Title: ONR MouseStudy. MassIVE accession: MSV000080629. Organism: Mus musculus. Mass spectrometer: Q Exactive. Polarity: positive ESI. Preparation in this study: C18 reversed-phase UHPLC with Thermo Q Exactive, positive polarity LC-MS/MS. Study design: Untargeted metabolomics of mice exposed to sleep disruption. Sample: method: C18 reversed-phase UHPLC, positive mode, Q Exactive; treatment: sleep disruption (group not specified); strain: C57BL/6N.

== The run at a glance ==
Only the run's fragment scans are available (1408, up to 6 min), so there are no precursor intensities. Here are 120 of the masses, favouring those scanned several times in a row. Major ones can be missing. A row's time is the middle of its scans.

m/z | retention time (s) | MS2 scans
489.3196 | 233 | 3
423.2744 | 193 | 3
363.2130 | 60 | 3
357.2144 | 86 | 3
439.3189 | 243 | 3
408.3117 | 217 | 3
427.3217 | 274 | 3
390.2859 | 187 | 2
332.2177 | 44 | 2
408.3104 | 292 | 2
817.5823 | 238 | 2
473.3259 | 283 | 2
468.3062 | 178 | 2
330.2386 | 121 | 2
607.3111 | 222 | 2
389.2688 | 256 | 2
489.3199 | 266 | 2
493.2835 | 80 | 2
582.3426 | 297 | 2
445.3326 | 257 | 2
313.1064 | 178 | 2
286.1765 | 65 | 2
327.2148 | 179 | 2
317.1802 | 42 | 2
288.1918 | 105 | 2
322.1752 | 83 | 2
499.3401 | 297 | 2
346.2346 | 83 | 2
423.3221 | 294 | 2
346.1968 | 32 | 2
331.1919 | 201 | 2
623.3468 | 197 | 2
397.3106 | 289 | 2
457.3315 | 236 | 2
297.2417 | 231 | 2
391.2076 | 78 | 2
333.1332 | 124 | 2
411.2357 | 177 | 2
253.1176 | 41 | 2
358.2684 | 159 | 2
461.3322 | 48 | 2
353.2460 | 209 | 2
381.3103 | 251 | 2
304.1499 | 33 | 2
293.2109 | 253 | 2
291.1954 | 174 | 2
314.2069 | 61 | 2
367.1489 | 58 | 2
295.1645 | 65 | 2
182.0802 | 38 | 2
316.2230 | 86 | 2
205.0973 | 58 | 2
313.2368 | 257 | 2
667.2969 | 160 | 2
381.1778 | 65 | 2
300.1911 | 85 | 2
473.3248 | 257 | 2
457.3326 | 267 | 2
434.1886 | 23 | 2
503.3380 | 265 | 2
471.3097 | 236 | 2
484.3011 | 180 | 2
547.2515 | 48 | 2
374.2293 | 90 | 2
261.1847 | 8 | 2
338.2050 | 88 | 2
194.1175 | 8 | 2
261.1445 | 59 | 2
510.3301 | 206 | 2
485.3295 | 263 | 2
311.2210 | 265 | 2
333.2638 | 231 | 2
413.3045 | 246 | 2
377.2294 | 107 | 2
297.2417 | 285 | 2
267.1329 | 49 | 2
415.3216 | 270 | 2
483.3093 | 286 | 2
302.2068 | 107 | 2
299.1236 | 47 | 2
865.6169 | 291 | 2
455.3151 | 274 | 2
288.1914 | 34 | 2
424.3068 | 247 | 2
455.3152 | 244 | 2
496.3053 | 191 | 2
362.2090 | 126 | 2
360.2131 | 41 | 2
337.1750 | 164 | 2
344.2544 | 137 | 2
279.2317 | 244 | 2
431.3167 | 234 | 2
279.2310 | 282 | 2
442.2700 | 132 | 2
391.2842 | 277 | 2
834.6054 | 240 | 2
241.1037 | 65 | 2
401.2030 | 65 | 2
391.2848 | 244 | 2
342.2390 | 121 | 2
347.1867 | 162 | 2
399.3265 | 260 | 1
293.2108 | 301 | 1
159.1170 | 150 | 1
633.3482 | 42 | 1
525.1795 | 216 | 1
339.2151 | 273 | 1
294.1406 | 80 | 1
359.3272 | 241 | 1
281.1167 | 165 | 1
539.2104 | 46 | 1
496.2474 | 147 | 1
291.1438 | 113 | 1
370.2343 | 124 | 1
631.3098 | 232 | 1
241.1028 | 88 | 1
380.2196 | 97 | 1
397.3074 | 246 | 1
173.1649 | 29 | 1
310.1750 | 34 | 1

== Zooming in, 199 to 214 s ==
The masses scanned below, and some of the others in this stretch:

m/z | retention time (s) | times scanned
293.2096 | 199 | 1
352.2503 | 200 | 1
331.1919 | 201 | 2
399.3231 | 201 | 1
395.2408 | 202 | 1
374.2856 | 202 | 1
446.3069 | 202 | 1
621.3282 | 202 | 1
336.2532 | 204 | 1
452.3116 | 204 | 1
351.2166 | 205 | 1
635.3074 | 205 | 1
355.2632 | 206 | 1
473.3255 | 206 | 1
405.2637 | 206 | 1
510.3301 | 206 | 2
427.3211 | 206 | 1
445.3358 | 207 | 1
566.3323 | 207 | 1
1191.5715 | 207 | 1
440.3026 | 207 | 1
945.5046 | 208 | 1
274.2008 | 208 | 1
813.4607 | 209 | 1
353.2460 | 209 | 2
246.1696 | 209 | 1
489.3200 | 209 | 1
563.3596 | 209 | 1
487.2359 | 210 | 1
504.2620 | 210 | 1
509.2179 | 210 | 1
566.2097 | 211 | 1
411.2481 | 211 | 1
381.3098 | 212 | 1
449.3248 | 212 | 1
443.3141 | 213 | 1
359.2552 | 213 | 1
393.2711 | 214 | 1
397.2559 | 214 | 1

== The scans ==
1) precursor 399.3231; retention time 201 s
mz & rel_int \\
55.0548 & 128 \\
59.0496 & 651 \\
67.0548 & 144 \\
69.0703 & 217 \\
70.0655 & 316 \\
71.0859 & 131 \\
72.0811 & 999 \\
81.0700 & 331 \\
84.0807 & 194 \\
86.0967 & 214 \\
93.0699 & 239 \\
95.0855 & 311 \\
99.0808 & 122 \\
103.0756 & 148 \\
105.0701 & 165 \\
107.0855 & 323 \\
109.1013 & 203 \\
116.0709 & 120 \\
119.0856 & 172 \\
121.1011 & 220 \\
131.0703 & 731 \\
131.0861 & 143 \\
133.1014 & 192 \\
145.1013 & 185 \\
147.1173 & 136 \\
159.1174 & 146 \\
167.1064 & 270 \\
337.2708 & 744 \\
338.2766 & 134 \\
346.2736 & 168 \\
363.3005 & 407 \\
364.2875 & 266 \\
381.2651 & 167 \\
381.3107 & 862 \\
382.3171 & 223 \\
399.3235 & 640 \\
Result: Mass differences fit H2O + NH3 to 364.2875. Small ions: 159.1174 C12H15+, 147.1173 C11H15+, 145.1013 C11H13+, 131.0861 C10H11+, 119.0856 C9H11+, 116.0709 C5H10NO2+, 109.1013 C8H13+, 107.0855 C8H11+, 105.0701 C8H9+, 103.0756 C5H11O2+, 99.0808 C6H11O+, 95.0855 C7H11+, 93.0699 C7H9+, 86.0967 C5H12N+, 84.0807 C5H10N+, 81.0700 C6H9+, 72.0811 C4H10N+, 71.0859 C5H11+, 70.0655 C4H8N+, 69.0703 C5H9+, 67.0548 C5H7+, 59.0496 C3H7O+, 55.0548 C4H7+. Often a marker: 86.0967 (leucine or isoleucine immonium), 84.0807 (lysine or pipecolate immonium), 70.0655 (proline immonium); isomers are possible.

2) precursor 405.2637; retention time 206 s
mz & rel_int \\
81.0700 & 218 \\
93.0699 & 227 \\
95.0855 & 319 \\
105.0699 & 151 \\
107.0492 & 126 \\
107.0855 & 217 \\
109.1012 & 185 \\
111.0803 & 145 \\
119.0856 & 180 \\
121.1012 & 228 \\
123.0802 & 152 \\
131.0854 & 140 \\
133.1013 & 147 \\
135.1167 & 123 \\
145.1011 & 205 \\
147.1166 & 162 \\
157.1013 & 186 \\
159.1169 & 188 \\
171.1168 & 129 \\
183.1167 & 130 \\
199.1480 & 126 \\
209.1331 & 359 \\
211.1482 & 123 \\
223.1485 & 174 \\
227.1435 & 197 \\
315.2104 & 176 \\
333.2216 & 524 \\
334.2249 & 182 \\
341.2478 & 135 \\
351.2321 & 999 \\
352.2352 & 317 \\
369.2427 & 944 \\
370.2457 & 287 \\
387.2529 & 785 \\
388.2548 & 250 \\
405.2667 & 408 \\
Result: Mass differences fit H2O to 387.2529, 2 H2O to 369.2427, 3 H2O to 351.2321, CH2O2 + H2O to 341.2478. Small ions: 171.1168 C13H15+, 159.1169 C12H15+, 157.1013 C12H13+, 147.1166 C11H15+, 145.1011 C11H13+, 135.1167 C10H15+, 131.0854 C10H11+, 119.0856 C9H11+, 109.1012 C8H13+, 107.0855 C8H11+, 105.0699 C8H9+, 95.0855 C7H11+, 93.0699 C7H9+, 81.0700 C6H9+.

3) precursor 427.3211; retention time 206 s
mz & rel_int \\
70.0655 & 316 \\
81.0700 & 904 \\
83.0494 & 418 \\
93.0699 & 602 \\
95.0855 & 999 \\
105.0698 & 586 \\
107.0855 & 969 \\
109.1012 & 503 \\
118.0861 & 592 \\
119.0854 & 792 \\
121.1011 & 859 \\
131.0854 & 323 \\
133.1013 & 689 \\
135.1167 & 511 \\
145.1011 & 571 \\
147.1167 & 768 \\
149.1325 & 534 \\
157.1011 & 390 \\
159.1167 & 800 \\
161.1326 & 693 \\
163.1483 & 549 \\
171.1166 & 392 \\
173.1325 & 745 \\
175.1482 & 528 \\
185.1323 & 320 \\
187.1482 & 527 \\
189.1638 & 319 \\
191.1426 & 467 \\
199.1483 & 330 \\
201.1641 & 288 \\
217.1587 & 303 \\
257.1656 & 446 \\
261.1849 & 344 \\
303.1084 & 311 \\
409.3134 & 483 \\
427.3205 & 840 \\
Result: Small ions: 173.1325 C13H17+, 171.1166 C13H15+, 163.1483 C12H19+, 161.1326 C12H17+, 159.1167 C12H15+, 157.1011 C12H13+, 149.1325 C11H17+, 147.1167 C11H15+, 145.1011 C11H13+, 135.1167 C10H15+, 131.0854 C10H11+, 119.0854 C9H11+, 118.0861 C5H12NO2+, 109.1012 C8H13+, 107.0855 C8H11+, 105.0698 C8H9+, 95.0855 C7H11+, 93.0699 C7H9+, 83.0494 C5H7O+, 81.0700 C6H9+, 70.0655 C4H8N+. Often a marker: 70.0655 (proline immonium); isomers are possible.

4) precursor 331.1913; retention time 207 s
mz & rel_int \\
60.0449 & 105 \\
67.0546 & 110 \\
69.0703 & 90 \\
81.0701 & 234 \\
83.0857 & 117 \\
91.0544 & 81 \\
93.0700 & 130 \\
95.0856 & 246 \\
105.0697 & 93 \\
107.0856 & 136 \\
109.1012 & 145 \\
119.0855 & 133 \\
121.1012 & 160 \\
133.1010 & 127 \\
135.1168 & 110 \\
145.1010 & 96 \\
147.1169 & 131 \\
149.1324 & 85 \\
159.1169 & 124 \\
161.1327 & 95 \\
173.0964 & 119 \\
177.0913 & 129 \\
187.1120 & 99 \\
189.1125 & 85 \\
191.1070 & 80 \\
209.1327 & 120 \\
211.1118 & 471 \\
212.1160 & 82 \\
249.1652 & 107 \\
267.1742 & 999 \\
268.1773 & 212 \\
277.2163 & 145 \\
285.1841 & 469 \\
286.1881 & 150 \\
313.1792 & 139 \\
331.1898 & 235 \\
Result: Ion C20H27O4+, likely [M+H]+ of C20H26O4; structure open.
Fragment ions: 67.0546 C5H7+; 69.0703 C5H9+; 81.0701 C6H9+; 83.0857 C6H11+; 91.0544 C7H7+; 93.0700 C7H9+; 95.0856 C7H11+; 105.0697 C8H9+; 107.0856 C8H11+; 109.1012 C8H13+; 119.0855 C9H11+; 135.1168 C10H15+; 145.1010 C11H13+; 147.1169 C11H15+; 149.1324 C11H17+; 159.1169 C12H15+; 161.1327 C12H17+; 173.0964 C12H13O+; 177.0913 C11H13O2+; 187.1120 C13H15O+; 189.1125 C9H17O4+; 191.1070 C12H15O2+; 209.1327 C16H17+; 211.1118 C15H15O+; 249.1652 C19H21+; 267.1742 C19H23O+ (CH2O2 + H2O lost); 285.1841 C19H25O2+ (CH2O2 lost); 313.1792 C20H25O3+ (H2O lost); 331.1898 C20H27O4+ (precursor)
Candidates for C20H26O4 [M+H]+, with the chance of each: 15-Hydroxy-7-oxodehydroabietic acid, CC(C)(O)c1ccc2c(c1)C(=O)CC1C(C)(C(=O)O)CCCC21C 0.17; C=C1C(=O)C23CCC4C(C)(C(=O)O)CCCC4(C)C2=CCC1(O)C3 0.09; C=C(CO)c1ccc2c(c1)C(O)CC1C(C)(C(=O)O)CCCC21C 0.07; C=C1C(=O)C23CC1CC=C2C1(C)CCCC(C)(C(=O)O)C1C(O)C3 0.04; not listed 0.63

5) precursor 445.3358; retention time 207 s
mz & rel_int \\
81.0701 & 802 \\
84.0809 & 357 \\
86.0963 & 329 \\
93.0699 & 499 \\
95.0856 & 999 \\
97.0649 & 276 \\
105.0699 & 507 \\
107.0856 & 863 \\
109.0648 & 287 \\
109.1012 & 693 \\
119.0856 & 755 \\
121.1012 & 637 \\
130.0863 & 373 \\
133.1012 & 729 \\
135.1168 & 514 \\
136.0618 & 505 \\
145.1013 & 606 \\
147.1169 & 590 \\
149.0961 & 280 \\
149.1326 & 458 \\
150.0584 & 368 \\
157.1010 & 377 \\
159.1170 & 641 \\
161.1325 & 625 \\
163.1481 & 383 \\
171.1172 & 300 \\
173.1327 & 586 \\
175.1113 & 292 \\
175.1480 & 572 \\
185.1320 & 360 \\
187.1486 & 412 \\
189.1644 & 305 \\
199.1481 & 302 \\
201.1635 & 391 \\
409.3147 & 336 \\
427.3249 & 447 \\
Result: Mass differences fit H2O to 427.3249, 2 H2O to 409.3147. Small ions: 173.1327 C13H17+, 171.1172 C13H15+, 163.1481 C12H19+, 161.1325 C12H17+, 159.1170 C12H15+, 157.1010 C12H13+, 149.1326 C11H17+, 147.1169 C11H15+, 145.1013 C11H13+, 135.1168 C10H15+, 119.0856 C9H11+, 109.1012 C8H13+, 107.0856 C8H11+, 105.0699 C8H9+, 97.0649 C6H9O+, 95.0856 C7H11+, 93.0699 C7H9+, 86.0963 C5H12N+, 84.0809 C5H10N+, 81.0701 C6H9+. Often a marker: 86.0963 (leucine or isoleucine immonium), 84.0809 (lysine or pipecolate immonium); isomers are possible.

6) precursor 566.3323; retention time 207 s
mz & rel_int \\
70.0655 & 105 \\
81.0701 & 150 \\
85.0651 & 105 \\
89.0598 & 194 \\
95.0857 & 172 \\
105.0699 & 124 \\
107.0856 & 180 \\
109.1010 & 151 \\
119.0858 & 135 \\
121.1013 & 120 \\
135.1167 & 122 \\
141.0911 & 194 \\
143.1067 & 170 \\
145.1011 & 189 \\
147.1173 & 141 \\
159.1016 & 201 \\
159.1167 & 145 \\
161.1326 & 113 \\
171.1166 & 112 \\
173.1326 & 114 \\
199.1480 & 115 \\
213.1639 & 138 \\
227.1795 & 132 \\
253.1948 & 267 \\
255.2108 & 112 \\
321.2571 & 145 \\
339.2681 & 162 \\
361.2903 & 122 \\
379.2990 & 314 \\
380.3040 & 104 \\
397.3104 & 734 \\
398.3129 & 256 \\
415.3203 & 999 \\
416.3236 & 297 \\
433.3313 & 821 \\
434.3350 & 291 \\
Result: Ion formula probably C27H52NO9S+.
Fragment ions: 81.0701 C6H9+; 85.0651 C5H9O+; 89.0598 C4H9O2+; 95.0857 C7H11+; 105.0699 C8H9+; 107.0856 C8H11+; 109.1010 C8H13+; 119.0858 C9H11+; 135.1167 C10H15+; 141.0911 C8H13O2+; 143.1067 C8H15O2+; 145.1011 C11H13+; 147.1173 C11H15+; 159.1016 C8H15O3+; 159.1167 C12H15+; 161.1326 C12H17+; 171.1166 C13H15+; 173.1326 C13H17+; 199.1480 C15H19+; 213.1639 C16H21+; 227.1795 C17H23+; 253.1948 C19H25+; 255.2108 C19H27+; 321.2571 C24H33+; 339.2681 C24H35O+; 361.2903 C24H41S+

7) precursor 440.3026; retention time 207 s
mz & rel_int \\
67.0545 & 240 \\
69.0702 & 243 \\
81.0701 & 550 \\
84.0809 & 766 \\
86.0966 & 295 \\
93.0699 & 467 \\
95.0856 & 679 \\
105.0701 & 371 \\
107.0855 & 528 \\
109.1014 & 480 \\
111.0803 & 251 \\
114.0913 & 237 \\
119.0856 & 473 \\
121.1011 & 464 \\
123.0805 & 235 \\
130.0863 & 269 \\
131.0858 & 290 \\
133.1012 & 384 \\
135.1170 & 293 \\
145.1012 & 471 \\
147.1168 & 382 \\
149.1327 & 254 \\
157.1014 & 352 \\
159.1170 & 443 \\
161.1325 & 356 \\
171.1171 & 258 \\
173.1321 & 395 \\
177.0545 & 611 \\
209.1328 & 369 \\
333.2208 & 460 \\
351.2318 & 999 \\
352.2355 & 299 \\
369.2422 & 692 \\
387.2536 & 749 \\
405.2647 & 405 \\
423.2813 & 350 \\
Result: Ion formula probably C24H42NO6+. A better scan would help confirm this.
Fragment ions: 67.0545 C5H7+; 69.0702 C5H9+; 81.0701 C6H9+; 93.0699 C7H9+; 95.0856 C7H11+; 105.0701 C8H9+; 107.0855 C8H11+; 109.1014 C8H13+; 111.0803 C7H11O+; 119.0856 C9H11+; 123.0805 C8H11O+; 131.0858 C10H11+; 135.1170 C10H15+; 145.1012 C11H13+; 147.1168 C11H15+; 149.1327 C11H17+; 157.1014 C12H13+; 159.1170 C12H15+; 161.1325 C12H17+; 171.1171 C13H15+; 173.1321 C13H17+; 177.0545 C10H9O3+; 209.1328 C16H17+; 351.2318 C24H31O2+; 369.2422 C24H33O3+; 387.2536 C24H35O4+ (2 H2O + NH3 lost); 405.2647 C24H37O5+ (H2O + NH3 lost)

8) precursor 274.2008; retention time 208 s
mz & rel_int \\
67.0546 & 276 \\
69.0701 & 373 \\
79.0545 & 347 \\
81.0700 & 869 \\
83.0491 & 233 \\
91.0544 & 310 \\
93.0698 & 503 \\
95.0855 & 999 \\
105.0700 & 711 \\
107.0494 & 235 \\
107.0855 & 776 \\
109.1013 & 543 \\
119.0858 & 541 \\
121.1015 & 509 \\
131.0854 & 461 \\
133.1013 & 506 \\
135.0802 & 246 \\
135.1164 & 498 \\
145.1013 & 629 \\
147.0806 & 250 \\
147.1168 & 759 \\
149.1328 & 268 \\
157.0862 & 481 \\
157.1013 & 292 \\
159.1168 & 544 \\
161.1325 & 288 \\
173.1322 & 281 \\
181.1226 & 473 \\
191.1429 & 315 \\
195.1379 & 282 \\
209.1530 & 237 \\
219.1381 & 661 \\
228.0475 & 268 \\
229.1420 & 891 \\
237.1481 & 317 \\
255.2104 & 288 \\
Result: Ion C14H28NO4+, likely [M+NH4]+ of C14H24O4; structure open.
Fragment ions: 67.0546 C5H7+; 69.0701 C5H9+; 79.0545 C6H7+; 81.0700 C6H9+; 83.0491 C5H7O+; 91.0544 C7H7+; 93.0698 C7H9+; 95.0855 C7H11+; 105.0700 C8H9+; 107.0494 C7H7O+; 107.0855 C8H11+; 109.1013 C8H13+; 119.0858 C9H11+; 131.0854 C10H11+; 135.0802 C9H11O+; 135.1164 C10H15+; 145.1013 C11H13+; 147.0806 C10H11O+; 147.1168 C11H15+; 149.1328 C11H17+; 157.0862 C8H13O3+; 157.1013 C12H13+; 159.1168 C12H15+; 161.1325 C12H17+; 173.1322 C13H17+; 181.1226 C11H17O2+; 191.1429 C13H19O+; 195.1379 C12H19O2+; 209.1530 C13H21O2+

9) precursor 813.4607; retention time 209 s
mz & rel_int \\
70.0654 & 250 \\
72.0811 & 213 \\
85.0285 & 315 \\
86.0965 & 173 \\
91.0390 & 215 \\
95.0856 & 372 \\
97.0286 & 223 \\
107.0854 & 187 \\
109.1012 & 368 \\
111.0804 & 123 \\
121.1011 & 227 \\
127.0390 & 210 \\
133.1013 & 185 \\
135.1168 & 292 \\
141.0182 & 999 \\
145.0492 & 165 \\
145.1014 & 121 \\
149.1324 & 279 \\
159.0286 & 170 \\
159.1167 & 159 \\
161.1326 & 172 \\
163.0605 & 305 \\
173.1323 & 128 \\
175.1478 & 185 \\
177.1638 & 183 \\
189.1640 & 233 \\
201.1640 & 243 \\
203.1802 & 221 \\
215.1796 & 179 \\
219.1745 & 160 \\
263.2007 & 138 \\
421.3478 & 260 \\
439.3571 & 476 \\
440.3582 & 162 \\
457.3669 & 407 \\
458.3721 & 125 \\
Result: Small ions: 173.1323 C13H17+, 161.1326 C12H17+, 159.1167 C12H15+, 149.1324 C11H17+, 145.1014 C11H13+, 135.1168 C10H15+, 109.1012 C8H13+, 107.0854 C8H11+, 97.0286 C5H5O2+, 95.0856 C7H11+, 91.0390 C3H7O3+, 86.0965 C5H12N+, 85.0285 C4H5O2+, 72.0811 C4H10N+, 70.0654 C4H8N+. Often a marker: 86.0965 (leucine or isoleucine immonium), 70.0654 (proline immonium); isomers are possible.

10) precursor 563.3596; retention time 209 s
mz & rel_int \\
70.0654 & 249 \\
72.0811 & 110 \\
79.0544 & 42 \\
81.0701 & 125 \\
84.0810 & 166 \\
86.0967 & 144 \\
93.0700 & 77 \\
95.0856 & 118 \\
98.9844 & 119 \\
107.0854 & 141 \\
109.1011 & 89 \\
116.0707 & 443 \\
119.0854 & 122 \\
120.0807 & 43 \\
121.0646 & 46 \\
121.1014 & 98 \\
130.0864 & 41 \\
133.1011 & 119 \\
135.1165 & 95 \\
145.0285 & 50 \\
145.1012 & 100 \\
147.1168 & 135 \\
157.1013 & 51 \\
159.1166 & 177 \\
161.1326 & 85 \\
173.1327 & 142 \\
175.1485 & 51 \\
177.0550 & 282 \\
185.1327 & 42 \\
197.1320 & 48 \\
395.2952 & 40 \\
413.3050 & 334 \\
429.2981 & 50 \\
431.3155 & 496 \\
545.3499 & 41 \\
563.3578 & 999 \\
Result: Small ions: 173.1327 C13H17+, 161.1326 C12H17+, 159.1166 C12H15+, 157.1013 C12H13+, 147.1168 C11H15+, 145.1012 C11H13+, 135.1165 C10H15+, 130.0864 C6H12NO2+, 120.0807 C8H10N+, 119.0854 C9H11+, 116.0707 C5H10NO2+, 109.1011 C8H13+, 107.0854 C8H11+, 95.0856 C7H11+, 93.0700 C7H9+, 86.0967 C5H12N+, 84.0810 C5H10N+, 81.0701 C6H9+, 79.0544 C6H7+, 72.0811 C4H10N+, 70.0654 C4H8N+. Often a marker: 86.0967 (leucine or isoleucine immonium), 84.0810 (lysine or pipecolate immonium), 70.0654 (proline immonium); isomers are possible.

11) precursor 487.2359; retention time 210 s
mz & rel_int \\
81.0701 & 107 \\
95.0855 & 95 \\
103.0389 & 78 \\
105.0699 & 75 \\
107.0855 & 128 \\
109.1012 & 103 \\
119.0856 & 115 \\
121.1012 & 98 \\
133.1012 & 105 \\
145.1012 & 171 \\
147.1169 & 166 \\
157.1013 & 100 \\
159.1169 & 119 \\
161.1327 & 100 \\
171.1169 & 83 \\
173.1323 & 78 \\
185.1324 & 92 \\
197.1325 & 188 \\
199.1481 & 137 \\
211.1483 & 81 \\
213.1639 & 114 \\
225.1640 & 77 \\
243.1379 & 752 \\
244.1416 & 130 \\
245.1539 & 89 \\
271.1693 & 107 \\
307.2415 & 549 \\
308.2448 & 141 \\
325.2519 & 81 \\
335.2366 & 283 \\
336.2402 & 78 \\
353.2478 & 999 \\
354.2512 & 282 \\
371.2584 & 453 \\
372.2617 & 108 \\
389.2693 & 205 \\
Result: Ion C24H39O8S+, likely [M+H]+ of C24H38O8S; structure open.
Fragment ions: 81.0701 C6H9+; 95.0855 C7H11+; 103.0389 C4H7O3+; 105.0699 C8H9+; 107.0855 C8H11+; 109.1012 C8H13+; 119.0856 C9H11+; 145.1012 C11H13+; 147.1169 C11H15+; 157.1013 C12H13+; 159.1169 C12H15+; 161.1327 C12H17+; 171.1169 C13H15+; 173.1323 C13H17+; 185.1324 C14H17+; 197.1325 C15H17+; 199.1481 C15H19+; 211.1483 C16H19+; 213.1639 C16H21+; 225.1640 C17H21+; 243.1379 C16H19O2+; 245.1539 C16H21O2+; 271.1693 C18H23O2+; 307.2415 C23H31+; 325.2519 C23H33O+; 389.2693 C24H37O4+ (H2O4S lost)

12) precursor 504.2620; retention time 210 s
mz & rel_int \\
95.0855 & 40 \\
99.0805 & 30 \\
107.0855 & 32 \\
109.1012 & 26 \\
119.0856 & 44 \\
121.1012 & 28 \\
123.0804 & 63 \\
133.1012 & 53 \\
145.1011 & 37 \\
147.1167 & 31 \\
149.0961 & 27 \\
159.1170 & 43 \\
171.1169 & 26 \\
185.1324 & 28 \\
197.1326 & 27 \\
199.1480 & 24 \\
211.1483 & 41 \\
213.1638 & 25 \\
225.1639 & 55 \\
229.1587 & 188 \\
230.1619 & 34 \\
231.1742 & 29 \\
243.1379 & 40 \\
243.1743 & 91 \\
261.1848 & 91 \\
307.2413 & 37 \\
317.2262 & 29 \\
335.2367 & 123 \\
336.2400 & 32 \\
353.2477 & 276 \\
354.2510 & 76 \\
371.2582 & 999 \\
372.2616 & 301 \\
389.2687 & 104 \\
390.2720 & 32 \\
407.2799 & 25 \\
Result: Comes out with scan 11, and the two masses fit one molecule, C24H38O8S, as [M+H]+ there and [M+NH4]+ here. That would make the ion C24H42NO8S+.

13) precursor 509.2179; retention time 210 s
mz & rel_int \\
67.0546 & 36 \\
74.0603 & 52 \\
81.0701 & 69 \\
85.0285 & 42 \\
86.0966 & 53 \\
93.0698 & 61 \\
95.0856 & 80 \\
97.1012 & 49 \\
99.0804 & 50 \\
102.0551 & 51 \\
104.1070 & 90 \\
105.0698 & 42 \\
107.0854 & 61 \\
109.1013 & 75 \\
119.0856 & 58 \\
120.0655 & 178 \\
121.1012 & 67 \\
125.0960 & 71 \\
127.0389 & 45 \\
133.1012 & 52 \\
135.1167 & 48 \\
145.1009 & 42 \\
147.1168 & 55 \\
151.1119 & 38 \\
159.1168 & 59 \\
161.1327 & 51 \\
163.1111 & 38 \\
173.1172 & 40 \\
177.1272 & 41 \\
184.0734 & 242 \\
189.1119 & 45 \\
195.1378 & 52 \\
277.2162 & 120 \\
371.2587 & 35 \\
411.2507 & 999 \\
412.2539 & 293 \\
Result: Appears at about the same time as scan 11, and together they fit one molecule, C24H38O8S, as [M+H]+ there and [M+Na]+ here. The ion is then C24H38NaO8S+.
Fragment ions: 81.0701 C6H9+; 85.0285 C4H5O2+; 93.0698 C7H9+; 95.0856 C7H11+; 97.1012 C7H13+; 99.0804 C6H11O+; 105.0698 C8H9+; 107.0854 C8H11+; 109.1013 C8H13+; 119.0856 C9H11+; 125.0960 C8H13O+; 127.0389 C6H7O3+; 135.1167 C10H15+; 145.1009 C11H13+; 147.1168 C11H15+; 159.1168 C12H15+; 161.1327 C12H17+; 177.1272 C12H17O+; 189.1119 C9H17O4+; 195.1378 C12H19O2+; 277.2162 C18H29O2+; 411.2507 C24H36NaO4+ (H2O4S lost)
Candidates for C24H38O8S [M+Na]+, with the chance of each: CC(CCC(=O)O)C1CCC2C3C(O)CC4CC(OS(=O)(=O)O)CCC4(C)C3CC(=O)C12C (in silico) 0.10; CC(CCC(=O)O)C1CCC2C3C(OS(=O)(=O)O)CC4CC(=O)CCC4(C)C3CC(O)C12C 0.10; not listed 0.80

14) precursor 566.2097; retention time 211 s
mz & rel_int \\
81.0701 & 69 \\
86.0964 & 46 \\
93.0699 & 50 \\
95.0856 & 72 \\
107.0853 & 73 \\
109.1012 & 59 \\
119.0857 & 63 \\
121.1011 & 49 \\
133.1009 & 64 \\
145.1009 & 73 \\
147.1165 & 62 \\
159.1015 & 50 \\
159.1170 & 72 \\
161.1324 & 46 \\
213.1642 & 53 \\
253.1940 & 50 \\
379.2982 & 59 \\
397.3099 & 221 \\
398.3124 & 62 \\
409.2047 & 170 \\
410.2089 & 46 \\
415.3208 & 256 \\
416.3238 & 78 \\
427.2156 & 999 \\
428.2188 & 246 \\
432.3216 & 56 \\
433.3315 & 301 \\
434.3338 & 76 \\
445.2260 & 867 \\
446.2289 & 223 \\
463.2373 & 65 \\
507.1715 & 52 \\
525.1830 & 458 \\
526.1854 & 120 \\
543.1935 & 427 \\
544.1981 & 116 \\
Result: Ion formula probably C31H33O10+. What was isolated is the M+1 isotope of that ion.

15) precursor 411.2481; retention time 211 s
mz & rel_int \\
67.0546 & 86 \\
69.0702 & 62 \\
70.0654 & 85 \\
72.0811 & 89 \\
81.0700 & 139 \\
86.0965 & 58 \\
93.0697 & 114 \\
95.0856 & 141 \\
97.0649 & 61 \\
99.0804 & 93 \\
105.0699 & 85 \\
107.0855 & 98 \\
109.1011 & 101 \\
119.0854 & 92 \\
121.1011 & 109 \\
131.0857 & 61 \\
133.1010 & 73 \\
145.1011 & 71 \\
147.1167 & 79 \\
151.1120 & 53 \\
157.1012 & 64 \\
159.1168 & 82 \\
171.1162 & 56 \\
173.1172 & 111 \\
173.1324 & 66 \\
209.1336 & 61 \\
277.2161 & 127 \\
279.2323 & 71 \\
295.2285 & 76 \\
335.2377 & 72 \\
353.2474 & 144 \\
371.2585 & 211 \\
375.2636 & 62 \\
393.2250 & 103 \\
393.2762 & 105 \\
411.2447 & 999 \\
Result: Small ions: 173.1324 C13H17+, 171.1162 C13H15+, 159.1168 C12H15+, 157.1012 C12H13+, 151.1120 C10H15O+, 147.1167 C11H15+, 145.1011 C11H13+, 131.0857 C10H11+, 119.0854 C9H11+, 109.1011 C8H13+, 107.0855 C8H11+, 105.0699 C8H9+, 95.0856 C7H11+, 93.0697 C7H9+, 86.0965 C5H12N+, 81.0700 C6H9+, 72.0811 C4H10N+, 70.0654 C4H8N+, 69.0702 C5H9+, 67.0546 C5H7+. Often a marker: 86.0965 (leucine or isoleucine immonium), 70.0654 (proline immonium); isomers are possible.

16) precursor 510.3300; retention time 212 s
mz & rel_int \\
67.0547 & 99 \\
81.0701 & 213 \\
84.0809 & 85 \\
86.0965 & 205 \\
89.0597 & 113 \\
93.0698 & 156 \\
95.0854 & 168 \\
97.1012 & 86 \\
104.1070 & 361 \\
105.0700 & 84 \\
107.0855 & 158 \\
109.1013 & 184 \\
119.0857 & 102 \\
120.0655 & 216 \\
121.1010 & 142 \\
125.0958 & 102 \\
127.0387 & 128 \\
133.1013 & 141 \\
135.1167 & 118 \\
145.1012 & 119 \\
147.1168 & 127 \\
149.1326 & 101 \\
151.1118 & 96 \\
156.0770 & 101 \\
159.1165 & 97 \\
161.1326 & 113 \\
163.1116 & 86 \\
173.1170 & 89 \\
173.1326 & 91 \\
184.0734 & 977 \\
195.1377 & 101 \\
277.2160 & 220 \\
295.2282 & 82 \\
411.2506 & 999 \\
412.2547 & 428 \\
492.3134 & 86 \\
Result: Small ions: 173.1326 C13H17+, 161.1326 C12H17+, 159.1165 C12H15+, 149.1326 C11H17+, 147.1168 C11H15+, 145.1012 C11H13+, 135.1167 C10H15+, 120.0655 C4H10NO3+, 119.0857 C9H11+, 109.1013 C8H13+, 107.0855 C8H11+, 105.0700 C8H9+, 104.1070 C5H14NO+, 97.1012 C7H13+, 95.0854 C7H11+, 93.0698 C7H9+, 89.0597 C4H9O2+, 86.0965 C5H12N+, 84.0809 C5H10N+, 81.0701 C6H9+, 67.0547 C5H7+. Often a marker: 104.1070 (choline); isomers are possible.

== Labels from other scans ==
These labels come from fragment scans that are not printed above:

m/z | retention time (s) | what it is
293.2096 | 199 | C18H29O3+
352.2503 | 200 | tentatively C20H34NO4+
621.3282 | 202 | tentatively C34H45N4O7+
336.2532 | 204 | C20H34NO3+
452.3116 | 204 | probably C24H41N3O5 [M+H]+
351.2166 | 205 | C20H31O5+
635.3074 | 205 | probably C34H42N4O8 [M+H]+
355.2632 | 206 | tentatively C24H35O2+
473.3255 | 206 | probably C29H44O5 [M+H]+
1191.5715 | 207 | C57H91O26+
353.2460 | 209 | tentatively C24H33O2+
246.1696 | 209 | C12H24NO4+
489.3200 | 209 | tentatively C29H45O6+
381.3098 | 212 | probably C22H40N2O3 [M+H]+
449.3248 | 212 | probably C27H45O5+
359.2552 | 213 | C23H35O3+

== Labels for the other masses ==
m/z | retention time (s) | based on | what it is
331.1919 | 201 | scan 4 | probably C20H26O4 [M+H]+
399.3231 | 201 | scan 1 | unassigned
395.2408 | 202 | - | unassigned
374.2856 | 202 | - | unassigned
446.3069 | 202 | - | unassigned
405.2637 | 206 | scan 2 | unassigned
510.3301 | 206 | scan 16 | unassigned
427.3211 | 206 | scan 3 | unassigned
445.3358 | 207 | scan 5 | unassigned
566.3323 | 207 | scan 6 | tentatively C27H52NO9S+
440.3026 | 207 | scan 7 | tentatively C24H42NO6+
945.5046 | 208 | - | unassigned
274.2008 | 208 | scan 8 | probably C14H24O4 [M+NH4]+
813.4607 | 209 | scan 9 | unassigned
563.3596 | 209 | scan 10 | unassigned
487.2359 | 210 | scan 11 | probably C24H38O8S [M+H]+
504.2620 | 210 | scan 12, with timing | probably [M+NH4]+ of the molecule that gives 487.2359 (C24H38O8S)
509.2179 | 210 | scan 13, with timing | probably [M+Na]+ of the molecule that gives 487.2359 (C24H38O8S)
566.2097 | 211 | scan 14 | perhaps an isotope peak of C31H33O10+
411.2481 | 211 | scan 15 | unassigned
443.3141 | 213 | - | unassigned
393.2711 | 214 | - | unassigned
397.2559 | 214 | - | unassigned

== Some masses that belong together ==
- At 210 s, 3 masses probably come from one molecule, C24H38O8S: 487.2359 [M+H]+, 509.2179 [M+Na]+ and 504.2620 [M+NH4]+.